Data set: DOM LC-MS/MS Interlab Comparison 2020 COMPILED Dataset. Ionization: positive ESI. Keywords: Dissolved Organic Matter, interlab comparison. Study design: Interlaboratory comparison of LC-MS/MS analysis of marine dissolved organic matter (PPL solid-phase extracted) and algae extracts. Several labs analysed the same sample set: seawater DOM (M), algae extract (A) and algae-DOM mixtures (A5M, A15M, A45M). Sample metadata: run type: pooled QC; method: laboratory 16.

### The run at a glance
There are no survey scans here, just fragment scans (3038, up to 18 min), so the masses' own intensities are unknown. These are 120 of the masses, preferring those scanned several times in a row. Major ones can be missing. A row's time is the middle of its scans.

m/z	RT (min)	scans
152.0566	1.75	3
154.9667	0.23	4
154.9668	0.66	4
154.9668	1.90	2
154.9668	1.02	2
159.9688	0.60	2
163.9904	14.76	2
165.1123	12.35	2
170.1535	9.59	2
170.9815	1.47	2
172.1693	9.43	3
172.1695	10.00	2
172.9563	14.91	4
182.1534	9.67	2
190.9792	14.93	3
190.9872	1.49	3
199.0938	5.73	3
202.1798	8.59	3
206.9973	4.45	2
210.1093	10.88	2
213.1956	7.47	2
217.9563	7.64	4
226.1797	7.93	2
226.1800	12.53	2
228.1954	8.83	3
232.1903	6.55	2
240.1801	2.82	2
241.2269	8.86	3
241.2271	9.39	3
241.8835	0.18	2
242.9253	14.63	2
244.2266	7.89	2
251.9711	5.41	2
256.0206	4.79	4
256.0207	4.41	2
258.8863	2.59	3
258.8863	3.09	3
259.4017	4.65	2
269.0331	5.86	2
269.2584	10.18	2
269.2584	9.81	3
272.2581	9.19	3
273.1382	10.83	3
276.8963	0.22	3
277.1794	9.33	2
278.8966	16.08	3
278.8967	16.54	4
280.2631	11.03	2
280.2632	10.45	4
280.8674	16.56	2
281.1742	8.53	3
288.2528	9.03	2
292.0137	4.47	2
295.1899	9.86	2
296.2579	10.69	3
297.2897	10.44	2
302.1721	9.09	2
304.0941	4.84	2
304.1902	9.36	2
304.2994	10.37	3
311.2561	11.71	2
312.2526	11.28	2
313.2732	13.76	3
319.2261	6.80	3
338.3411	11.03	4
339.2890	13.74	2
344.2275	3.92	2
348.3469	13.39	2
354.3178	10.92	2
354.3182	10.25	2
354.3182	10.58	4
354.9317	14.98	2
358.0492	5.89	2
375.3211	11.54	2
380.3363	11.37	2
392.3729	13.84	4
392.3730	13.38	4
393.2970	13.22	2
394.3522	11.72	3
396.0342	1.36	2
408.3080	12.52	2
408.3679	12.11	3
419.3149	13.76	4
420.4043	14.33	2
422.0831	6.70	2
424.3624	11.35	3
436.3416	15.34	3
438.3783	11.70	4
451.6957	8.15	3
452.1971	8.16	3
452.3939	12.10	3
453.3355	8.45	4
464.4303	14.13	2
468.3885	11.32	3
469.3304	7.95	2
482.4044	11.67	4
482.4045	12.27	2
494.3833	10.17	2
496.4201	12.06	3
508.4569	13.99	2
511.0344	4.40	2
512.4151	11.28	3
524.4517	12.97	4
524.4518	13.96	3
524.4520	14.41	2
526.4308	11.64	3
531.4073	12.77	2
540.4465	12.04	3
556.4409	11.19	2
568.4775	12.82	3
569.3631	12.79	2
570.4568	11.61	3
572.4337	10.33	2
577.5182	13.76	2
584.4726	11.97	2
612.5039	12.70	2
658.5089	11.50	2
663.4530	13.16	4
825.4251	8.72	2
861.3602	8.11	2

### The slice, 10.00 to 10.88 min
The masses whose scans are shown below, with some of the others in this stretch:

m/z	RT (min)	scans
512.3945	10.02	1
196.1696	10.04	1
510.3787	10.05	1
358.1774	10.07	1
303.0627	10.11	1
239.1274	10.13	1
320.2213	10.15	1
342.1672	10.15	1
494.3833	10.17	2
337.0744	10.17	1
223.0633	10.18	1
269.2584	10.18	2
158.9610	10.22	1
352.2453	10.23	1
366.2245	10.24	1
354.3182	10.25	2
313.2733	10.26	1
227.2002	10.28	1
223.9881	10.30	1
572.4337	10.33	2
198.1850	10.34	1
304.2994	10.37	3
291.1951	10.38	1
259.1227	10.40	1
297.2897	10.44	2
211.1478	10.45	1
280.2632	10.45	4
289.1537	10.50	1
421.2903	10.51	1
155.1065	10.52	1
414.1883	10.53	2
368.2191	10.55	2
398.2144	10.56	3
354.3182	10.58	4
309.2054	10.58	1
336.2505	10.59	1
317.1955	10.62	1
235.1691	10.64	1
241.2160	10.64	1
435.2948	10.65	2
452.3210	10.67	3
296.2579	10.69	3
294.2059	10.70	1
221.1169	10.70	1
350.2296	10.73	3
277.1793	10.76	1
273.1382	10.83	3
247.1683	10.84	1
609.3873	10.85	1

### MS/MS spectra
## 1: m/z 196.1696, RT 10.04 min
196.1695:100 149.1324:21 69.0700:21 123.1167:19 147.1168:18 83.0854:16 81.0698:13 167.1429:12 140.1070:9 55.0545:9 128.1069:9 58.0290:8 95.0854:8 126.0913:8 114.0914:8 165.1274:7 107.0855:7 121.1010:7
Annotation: Ion formula C12H22NO+; adduct and structure open. (p = 0.97).
Peak formulas, by exact mass: m/z 196.1695 precursor | m/z 167.1429 C11H19O+ (loss of CH3N) | m/z 165.1274 C11H17O+ (loss of CH5N) | m/z 149.1324 C11H17+ (loss of CH5NO) | m/z 147.1168 C11H15+ | m/z 140.1070 C8H14NO+ (loss of C4H8) | m/z 128.1069 C7H14NO+ (loss of C5H8) | m/z 126.0913 C7H12NO+ (loss of C5H10) | m/z 123.1167 C9H15+ (loss of C3H7NO) | m/z 121.1010 C9H13+ (loss of C3H9NO) | m/z 114.0914 C6H12NO+ (loss of C6H10) | m/z 107.0855 C8H11+ (loss of C4H11NO) | m/z 95.0854 C7H11+ | m/z 83.0854 C6H11+ | m/z 81.0698 C6H9+ | m/z 69.0700 C5H9+ | m/z 58.0290 C2H4NO+ | m/z 55.0545 C4H7+

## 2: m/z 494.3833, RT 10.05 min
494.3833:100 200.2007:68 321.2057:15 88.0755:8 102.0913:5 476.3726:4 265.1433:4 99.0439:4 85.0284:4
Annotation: C29H52NO5+; most likely C29H51NO5 as [M+H]+. No structure assigned. (p = 0.74).
Peak formulas, by exact mass: m/z 494.3833 precursor | m/z 476.3726 C29H50NO4+ (loss of H2O) | m/z 321.2057 C19H29O4+ | m/z 265.1433 C15H21O4+ | m/z 200.2007 C12H26NO+ | m/z 102.0913 C5H12NO+ | m/z 99.0439 C5H7O2+ | m/z 88.0755 C4H10NO+ | m/z 85.0284 C4H5O2+

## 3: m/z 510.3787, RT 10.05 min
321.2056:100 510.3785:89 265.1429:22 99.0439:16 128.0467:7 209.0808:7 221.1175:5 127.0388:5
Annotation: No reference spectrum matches. Candidate ion formulas, none certain: C29H52NO6+ 0.80. Under C29H52NO6+: peaks explained: 321.2056 C19H29O4+, 265.1429 C15H21O4+, 221.1175 C13H17O3+, 209.0808 C11H13O4+, 127.0388 C6H7O3+, 99.0439 C5H7O2+.

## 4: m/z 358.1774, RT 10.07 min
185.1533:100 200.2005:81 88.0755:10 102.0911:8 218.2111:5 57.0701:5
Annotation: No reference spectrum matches. Candidate ion formulas, none certain: C17H29NO5P+ 0.53; C18H29ClNO4+ 0.09. The first would be C17H28NO5P as [M+H]+. Under C17H29NO5P+: peaks explained: 200.2005 C12H26NO+, 185.1533 C11H21O2+, 102.0911 C5H12NO+, 88.0755 C4H10NO+, 57.0701 C4H9+.

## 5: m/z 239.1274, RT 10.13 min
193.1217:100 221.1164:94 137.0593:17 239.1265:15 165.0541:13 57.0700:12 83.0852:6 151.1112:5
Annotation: C13H19O4+; most likely C13H18O4 as [M+H]+. No structure assigned. (p = 0.98).
Peak formulas, by exact mass: m/z 239.1265 precursor | m/z 221.1164 C13H17O3+ (loss of H2O) | m/z 193.1217 C12H17O2+ (loss of CH2O2) | m/z 165.0541 C9H9O3+ (loss of C4H10O) | m/z 151.1112 C10H15O+ (loss of C3H4O3) | m/z 137.0593 C8H9O2+ | m/z 83.0852 C6H11+ | m/z 57.0700 C4H9+

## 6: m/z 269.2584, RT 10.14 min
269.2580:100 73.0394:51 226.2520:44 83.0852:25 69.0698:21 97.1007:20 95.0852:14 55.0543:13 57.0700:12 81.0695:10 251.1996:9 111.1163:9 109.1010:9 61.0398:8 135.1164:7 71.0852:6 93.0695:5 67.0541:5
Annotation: C16H33N2O+; most likely C16H32N2O as [M+H]+. No structure assigned. This scan alone may not settle the call. (p = 0.70).
Peak formulas, by exact mass: m/z 269.2580 precursor | m/z 226.2520 C15H32N+ (loss of HNCO) | m/z 135.1164 C10H15+ | m/z 111.1163 C8H15+ | m/z 109.1010 C8H13+ | m/z 97.1007 C7H13+ | m/z 95.0852 C7H11+ | m/z 93.0695 C7H9+ | m/z 83.0852 C6H11+ | m/z 81.0695 C6H9+ | m/z 73.0394 C2H5N2O+ | m/z 71.0852 C5H11+ | m/z 69.0698 C5H9+ | m/z 67.0541 C5H7+ | m/z 57.0700 C4H9+ | m/z 55.0543 C4H7+

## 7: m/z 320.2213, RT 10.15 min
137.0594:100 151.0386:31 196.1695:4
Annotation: Ion formula C19H30NO3+; adduct and structure open. (p = 1.00). Class: Phenols.
Peak formulas, by exact mass: m/z 196.1695 C12H22NO+ | m/z 151.0386 C8H7O3+ | m/z 137.0594 C8H9O2+

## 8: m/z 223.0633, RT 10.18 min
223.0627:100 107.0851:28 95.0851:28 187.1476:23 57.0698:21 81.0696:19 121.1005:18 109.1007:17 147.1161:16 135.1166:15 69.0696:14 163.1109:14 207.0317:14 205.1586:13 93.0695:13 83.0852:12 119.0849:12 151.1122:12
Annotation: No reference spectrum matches. No confident formula.

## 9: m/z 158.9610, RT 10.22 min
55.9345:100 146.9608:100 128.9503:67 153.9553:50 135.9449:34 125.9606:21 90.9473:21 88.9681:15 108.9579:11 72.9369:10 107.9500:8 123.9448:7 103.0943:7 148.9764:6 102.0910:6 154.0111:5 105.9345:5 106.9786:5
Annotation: Likely inorganic or metal-containing ion. (p = 0.80)

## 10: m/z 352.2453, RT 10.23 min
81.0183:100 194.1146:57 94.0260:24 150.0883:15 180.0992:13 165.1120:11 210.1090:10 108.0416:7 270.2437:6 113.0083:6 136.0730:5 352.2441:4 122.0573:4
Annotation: C18H35NNaO4+; most likely C18H35NO4 as [M+Na]+. No structure assigned. (p = 0.77).
Peak formulas, by exact mass: m/z 352.2441 precursor | m/z 210.1090 C9H17NNaO3+ | m/z 194.1146 C9H17NNaO2+ | m/z 180.0992 C8H15NNaO2+ | m/z 165.1120 C7H17O4+ | m/z 150.0883 C7H13NNaO+ | m/z 136.0730 C6H11NNaO+ | m/z 122.0573 C5H9NNaO+ | m/z 108.0416 C4H7NNaO+ | m/z 94.0260 C3H5NNaO+
Ranked candidates for C18H35NO4 [M+Na]+: CCCCCCCCC1OOC(CCCCCCCC(N)=O)O1 (in silico) (0.19) | not listed (0.81)

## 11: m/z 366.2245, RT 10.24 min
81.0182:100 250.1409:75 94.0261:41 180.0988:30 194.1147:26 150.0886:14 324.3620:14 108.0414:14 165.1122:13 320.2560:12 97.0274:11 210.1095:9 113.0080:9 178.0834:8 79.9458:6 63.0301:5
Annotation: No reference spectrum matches. Candidate ion formulas, none certain: C18H33NNaO5+ 0.16.

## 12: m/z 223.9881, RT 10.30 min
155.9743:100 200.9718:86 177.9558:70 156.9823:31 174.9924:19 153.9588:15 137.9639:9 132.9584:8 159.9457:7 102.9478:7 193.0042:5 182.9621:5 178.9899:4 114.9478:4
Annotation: Likely inorganic or metal-containing ion. (p = 0.80)

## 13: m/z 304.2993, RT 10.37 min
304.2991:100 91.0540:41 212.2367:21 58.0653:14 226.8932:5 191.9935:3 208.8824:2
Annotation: [M]+ of C21H38N; probably Benzododecinium, CCCCCCCCCCCC[N+](C)(C)Cc1ccccc1 or a near isomer. (p = 0.81). Class: Benzene and substituted derivatives.
Peak formulas, by exact mass: m/z 304.2991 precursor | m/z 212.2367 C14H30N+ (loss of C7H8) | m/z 91.0540 C7H7+ | m/z 58.0653 C3H8N+

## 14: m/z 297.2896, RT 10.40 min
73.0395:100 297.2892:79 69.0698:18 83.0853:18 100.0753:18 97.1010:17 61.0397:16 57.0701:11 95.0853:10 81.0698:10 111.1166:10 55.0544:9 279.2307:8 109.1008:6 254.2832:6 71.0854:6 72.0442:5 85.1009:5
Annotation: Tentatively [(Z)-heptadec-8-enyl]urea, CCCCCCCCC=CCCCCCCCNC(N)=O or a related isomer (C18H36N2O, [M+H]+). (p = 0.67).
Peak formulas, by exact mass: m/z 297.2892 precursor | m/z 254.2832 C17H36N+ (loss of HNCO) | m/z 111.1166 C8H15+ | m/z 109.1008 C8H13+ | m/z 100.0753 C5H10NO+ | m/z 97.1010 C7H13+ | m/z 95.0853 C7H11+ | m/z 85.1009 C6H13+ | m/z 83.0853 C6H11+ | m/z 81.0698 C6H9+ | m/z 73.0395 C2H5N2O+ | m/z 72.0442 C3H6NO+ | m/z 71.0854 C5H11+ | m/z 69.0698 C5H9+ | m/z 57.0701 C4H9+ | m/z 55.0544 C4H7+

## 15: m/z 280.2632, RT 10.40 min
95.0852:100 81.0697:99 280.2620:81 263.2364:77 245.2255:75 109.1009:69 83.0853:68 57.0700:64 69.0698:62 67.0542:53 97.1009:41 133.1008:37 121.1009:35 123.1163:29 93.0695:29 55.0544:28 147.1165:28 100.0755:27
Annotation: Tentatively the lipid FA 18:2 amide (C18H33NO, [M+H]+). (p = 0.66).
Peak formulas, by exact mass: m/z 280.2620 precursor | m/z 263.2364 C18H31O+ (loss of NH3) | m/z 245.2255 C18H29+ (loss of H2O + NH3) | m/z 147.1165 C11H15+ | m/z 133.1008 C10H13+ | m/z 123.1163 C9H15+ | m/z 121.1009 C9H13+ | m/z 109.1009 C8H13+ | m/z 100.0755 C5H10NO+ | m/z 97.1009 C7H13+ | m/z 95.0852 C7H11+ | m/z 93.0695 C7H9+ | m/z 83.0853 C6H11+ | m/z 81.0697 C6H9+ | m/z 69.0698 C5H9+ | m/z 67.0542 C5H7+ | m/z 57.0700 C4H9+ | m/z 55.0544 C4H7+

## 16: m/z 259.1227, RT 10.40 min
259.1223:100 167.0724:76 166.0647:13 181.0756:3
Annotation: C18H15N2+; most likely C18H14N2 as [M+H]+. No structure assigned. (p = 0.99). Class: Indoles and derivatives.
Peak formulas, by exact mass: m/z 259.1223 precursor | m/z 181.0756 C12H9N2+ (loss of C6H6) | m/z 167.0724 C12H9N+• | m/z 166.0647 C12H8N+ (loss of C6H7N)
Ranked candidates for C18H14N2 [M+H]+: N-phenylcarbazol-9-amine, c1ccc(Nn2c3ccccc3c3ccccc32)cc1 (0.39) | not listed (0.61)

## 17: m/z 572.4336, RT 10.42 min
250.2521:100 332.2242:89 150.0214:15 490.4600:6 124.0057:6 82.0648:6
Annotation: Ion formula C32H62NO5S+; adduct and structure open. (p = 0.98). Class: Fatty Acyls.
Peak formulas, by exact mass: m/z 490.4600 C32H60NO2+ (loss of H2O3S) | m/z 332.2242 C17H34NO3S+ | m/z 250.2521 C17H32N+ | m/z 150.0214 C4H8NO3S+ | m/z 124.0057 C2H6NO3S+ | m/z 82.0648 C5H8N+
Ranked candidates: CCCCCC=CCCCCCCCC(=O)NC(CS(=O)(=O)O)C(O)C=CCCCCCCCCCCCC as [M+H]+ (0.41) | CC(C)CCCCCCCCCC=CC(O)C(CS(=O)(=O)O)NC(=O)C(O)CCCCCCCCCCC(C)C as [M+H-H2O]+ (0.09) | not listed (0.50)

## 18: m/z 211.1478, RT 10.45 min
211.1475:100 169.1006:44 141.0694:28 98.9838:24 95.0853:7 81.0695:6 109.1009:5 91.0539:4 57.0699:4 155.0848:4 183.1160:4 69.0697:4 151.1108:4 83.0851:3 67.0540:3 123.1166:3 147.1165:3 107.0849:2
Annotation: Ion formula C16H19+; adduct and structure open. (p = 0.96).
Peak formulas, by exact mass: m/z 211.1475 precursor | m/z 183.1160 C14H15+ (loss of C2H4) | m/z 169.1006 C13H13+ (loss of C3H6) | m/z 155.0848 C12H11+ (loss of C4H8) | m/z 147.1165 C11H15+ (loss of C5H4) | m/z 141.0694 C11H9+ (loss of C5H10) | m/z 123.1166 C9H15+ (loss of C7H4) | m/z 109.1009 C8H13+ | m/z 107.0849 C8H11+ | m/z 95.0853 C7H11+ | m/z 91.0539 C7H7+ | m/z 83.0851 C6H11+ | m/z 81.0695 C6H9+ | m/z 69.0697 C5H9+ | m/z 67.0540 C5H7+ | m/z 57.0699 C4H9+

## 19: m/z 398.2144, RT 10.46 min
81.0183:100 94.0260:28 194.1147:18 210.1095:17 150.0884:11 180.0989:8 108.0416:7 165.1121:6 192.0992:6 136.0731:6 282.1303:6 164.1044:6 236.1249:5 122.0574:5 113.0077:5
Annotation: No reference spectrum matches. Candidate ion formulas, none certain: C18H33NNaO7+ 0.15.

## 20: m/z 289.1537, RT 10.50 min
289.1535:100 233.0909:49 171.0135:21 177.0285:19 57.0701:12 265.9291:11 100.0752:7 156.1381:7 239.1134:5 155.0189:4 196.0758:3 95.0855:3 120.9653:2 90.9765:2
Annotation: C12H27NaO4P+; most likely C12H27O4P as [M+Na]+. No structure assigned. (p = 0.99). Class: Organic phosphoric acids and derivatives.
Peak formulas, by exact mass: m/z 289.1535 precursor | m/z 233.0909 C8H19NaO4P+ (loss of C4H8) | m/z 177.0285 C4H11NaO4P+ | m/z 95.0855 C7H11+ | m/z 57.0701 C4H9+
Ranked candidates for C12H27O4P [M+Na]+: Triisobutyl phosphate, CC(C)COP(=O)(OCC(C)C)OCC(C)C (0.15) | Tributyl phosphate, CCCCOP(=O)(OCCCC)OCCCC (0.08) | not listed (0.77)

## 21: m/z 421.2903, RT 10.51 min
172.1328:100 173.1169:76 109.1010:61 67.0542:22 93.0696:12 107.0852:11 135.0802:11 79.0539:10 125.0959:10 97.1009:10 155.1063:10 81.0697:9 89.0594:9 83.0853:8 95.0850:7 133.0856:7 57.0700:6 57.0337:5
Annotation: Tentative composition C23H42NaO5+. Another ion of the same compound would help confirm this. (p = 0.63).
Peak formulas, by exact mass: m/z 173.1169 C9H17O3+ | m/z 155.1063 C9H15O2+ | m/z 135.0802 C9H11O+ | m/z 125.0959 C8H13O+ | m/z 109.1010 C8H13+ | m/z 107.0852 C8H11+ | m/z 97.1009 C7H13+ | m/z 95.0850 C7H11+ | m/z 93.0696 C7H9+ | m/z 83.0853 C6H11+ | m/z 81.0697 C6H9+ | m/z 79.0539 C6H7+ | m/z 67.0542 C5H7+ | m/z 57.0700 C4H9+ | m/z 57.0337 C3H5O+

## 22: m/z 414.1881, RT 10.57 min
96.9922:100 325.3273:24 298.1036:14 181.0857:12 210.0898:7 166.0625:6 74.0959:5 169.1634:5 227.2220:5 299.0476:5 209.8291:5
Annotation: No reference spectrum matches. No confident formula.

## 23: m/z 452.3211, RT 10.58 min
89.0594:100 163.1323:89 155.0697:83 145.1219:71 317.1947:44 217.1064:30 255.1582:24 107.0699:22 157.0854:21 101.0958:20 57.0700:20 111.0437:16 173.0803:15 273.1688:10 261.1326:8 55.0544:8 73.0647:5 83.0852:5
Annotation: [M+NH4]+ of C22H42O8, probably Bis[2-(2-butoxyethoxy)ethyl] hexandioate, CCCCOCCOCCOC(=O)CCCCC(=O)OCCOCCOCCCC. (p = 0.71).
Peak formulas, by exact mass: m/z 217.1064 C10H17O5+ | m/z 173.0803 C8H13O4+ | m/z 163.1323 C8H19O3+ (*OCCOCCOCCCC) | m/z 157.0854 C8H13O3+ | m/z 155.0697 C8H11O3+ | m/z 145.1219 C8H17O2+ (*CCOCCOCCCC) | m/z 111.0437 C6H7O2+ | m/z 107.0699 C4H11O3+ | m/z 101.0958 C6H13O+ (*CCOCCCC) | m/z 89.0594 C4H9O2+ | m/z 83.0852 C6H11+ | m/z 73.0647 C4H9O+ (*OCCCC) | m/z 57.0700 C4H9+ (*CCCC) | m/z 55.0544 C4H7+
Ranked candidates for C22H42O8 [M+NH4]+: Bis[2-(2-butoxyethoxy)ethyl] hexandioate, CCCCOCCOCCOC(=O)CCCCC(=O)OCCOCCOCCCC (0.71) | bis[2-(2-butoxyethoxy)ethyl] 2-propylpropanedioate, CCCCOCCOCCOC(=O)C(CCC)C(=O)OCCOCCOCCCC (0.03) | not listed (0.26)

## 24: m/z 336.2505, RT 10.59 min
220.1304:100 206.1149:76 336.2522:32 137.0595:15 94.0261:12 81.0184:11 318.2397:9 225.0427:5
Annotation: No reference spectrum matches. Candidate ion formulas, none certain: C18H35NNaO3+ 0.10.

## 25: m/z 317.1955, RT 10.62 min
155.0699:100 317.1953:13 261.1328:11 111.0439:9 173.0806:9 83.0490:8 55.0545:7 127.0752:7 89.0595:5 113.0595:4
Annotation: Tentative composition C16H29O6+. (p = 0.81).
Peak formulas, by exact mass: m/z 317.1953 precursor | m/z 261.1328 C12H21O6+ (loss of C4H8) | m/z 173.0806 C8H13O4+ | m/z 155.0699 C8H11O3+ | m/z 127.0752 C7H11O2+ | m/z 113.0595 C6H9O2+ | m/z 111.0439 C6H7O2+ | m/z 89.0595 C4H9O2+ | m/z 83.0490 C5H7O+ | m/z 55.0545 C4H7+

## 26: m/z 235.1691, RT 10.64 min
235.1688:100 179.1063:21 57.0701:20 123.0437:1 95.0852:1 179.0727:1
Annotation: Tentatively 3,5-Ditert-butyl-4-hydroxybenzaldehyde, CC(C)(C)c1cc(C=O)cc(C(C)(C)C)c1O (C15H22O2, [M+H]+). (p = 0.68).
Peak formulas, by exact mass: m/z 235.1688 precursor | m/z 179.1063 C11H15O2+ (loss of C4H8) | m/z 123.0437 C7H7O2+ | m/z 95.0852 C7H11+ | m/z 57.0701 C4H9+
Ranked candidates for C15H22O2 [M+H]+: 3,5-Ditert-butyl-4-hydroxybenzaldehyde, CC(C)(C)c1cc(C=O)cc(C(C)(C)C)c1O (0.68) | 3,5-Di-tert-butylsalicylaldehyde, CC(C)(C)c1cc(C=O)c(O)c(C(C)(C)C)c1 (0.06) | not listed (0.26)

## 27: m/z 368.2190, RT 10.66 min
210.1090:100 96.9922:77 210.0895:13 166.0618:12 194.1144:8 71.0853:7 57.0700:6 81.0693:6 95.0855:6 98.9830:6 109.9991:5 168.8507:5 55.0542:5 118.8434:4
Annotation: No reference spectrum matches. Candidate ion formulas, none certain: C16H35NO6P+ 0.18.

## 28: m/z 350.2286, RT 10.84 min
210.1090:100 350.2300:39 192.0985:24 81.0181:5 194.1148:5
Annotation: C18H33NNaO4+; most likely C18H33NO4 as [M+Na]+. No structure assigned. (p = 0.77).
Peak formulas, by exact mass: m/z 350.2300 precursor | m/z 210.1090 C9H17NNaO3+ | m/z 194.1148 C9H17NNaO2+ | m/z 192.0985 C9H15NNaO2+

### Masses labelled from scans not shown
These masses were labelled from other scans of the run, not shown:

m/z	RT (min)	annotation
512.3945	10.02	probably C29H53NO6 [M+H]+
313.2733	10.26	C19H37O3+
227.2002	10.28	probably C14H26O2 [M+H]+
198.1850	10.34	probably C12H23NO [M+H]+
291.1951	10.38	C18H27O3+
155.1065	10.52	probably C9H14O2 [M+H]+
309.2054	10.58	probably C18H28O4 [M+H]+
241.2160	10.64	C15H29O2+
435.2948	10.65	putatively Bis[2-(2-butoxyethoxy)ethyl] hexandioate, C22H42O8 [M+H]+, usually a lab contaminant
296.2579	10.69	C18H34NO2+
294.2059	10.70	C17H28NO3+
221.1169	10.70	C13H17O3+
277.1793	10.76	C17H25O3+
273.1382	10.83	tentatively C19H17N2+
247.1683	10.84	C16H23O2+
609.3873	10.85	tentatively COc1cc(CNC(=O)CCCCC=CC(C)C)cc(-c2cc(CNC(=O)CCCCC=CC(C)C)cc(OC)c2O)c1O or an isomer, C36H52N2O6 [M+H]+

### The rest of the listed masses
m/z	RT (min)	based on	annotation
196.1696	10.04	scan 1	C12H22NO+
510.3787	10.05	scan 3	unassigned
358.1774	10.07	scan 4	unassigned
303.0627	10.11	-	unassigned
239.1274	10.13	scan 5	probably C13H18O4 [M+H]+
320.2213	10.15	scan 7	C19H30NO3+
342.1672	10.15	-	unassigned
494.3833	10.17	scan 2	probably C29H51NO5 [M+H]+
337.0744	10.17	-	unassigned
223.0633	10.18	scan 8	unassigned
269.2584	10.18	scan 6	probably C16H32N2O [M+H]+
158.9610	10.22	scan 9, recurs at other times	probably an inorganic or metal-containing ion (perhaps background, or a peak's tail)
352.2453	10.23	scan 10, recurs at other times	probably C18H35NO4 [M+Na]+ (perhaps background, or a peak's tail)
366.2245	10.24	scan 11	unassigned
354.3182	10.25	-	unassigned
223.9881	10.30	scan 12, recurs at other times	probably an inorganic or metal-containing ion (perhaps background, or a peak's tail)
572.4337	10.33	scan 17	C32H62NO5S+
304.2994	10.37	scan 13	likely Benzododecinium or an isomer, C21H38N [M]+, usually a lab contaminant
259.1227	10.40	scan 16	probably C18H14N2 [M+H]+
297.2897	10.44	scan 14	tentatively [(Z)-heptadec-8-enyl]urea or an isomer, C18H36N2O [M+H]+
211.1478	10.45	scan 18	C16H19+
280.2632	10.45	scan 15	tentatively FA 18:2 amide, C18H33NO [M+H]+
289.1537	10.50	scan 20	probably C12H27O4P [M+Na]+
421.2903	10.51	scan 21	tentatively C23H42NaO5+
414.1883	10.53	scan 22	unassigned
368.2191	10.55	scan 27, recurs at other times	unassigned (perhaps background, or a peak's tail)
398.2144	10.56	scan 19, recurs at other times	unassigned (perhaps background, or a peak's tail)
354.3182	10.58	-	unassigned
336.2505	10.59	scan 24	unassigned
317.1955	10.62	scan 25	tentatively C16H29O6+
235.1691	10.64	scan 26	tentatively 3,5-Ditert-butyl-4-hydroxybenzaldehyde, C15H22O2 [M+H]+, usually a lab contaminant
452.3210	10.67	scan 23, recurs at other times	likely Bis[2-(2-butoxyethoxy)ethyl] hexandioate, C22H42O8 [M+NH4]+, usually a lab contaminant (perhaps background, or a peak's tail)
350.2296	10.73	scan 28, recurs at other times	probably C18H33NO4 [M+Na]+ (perhaps background, or a peak's tail)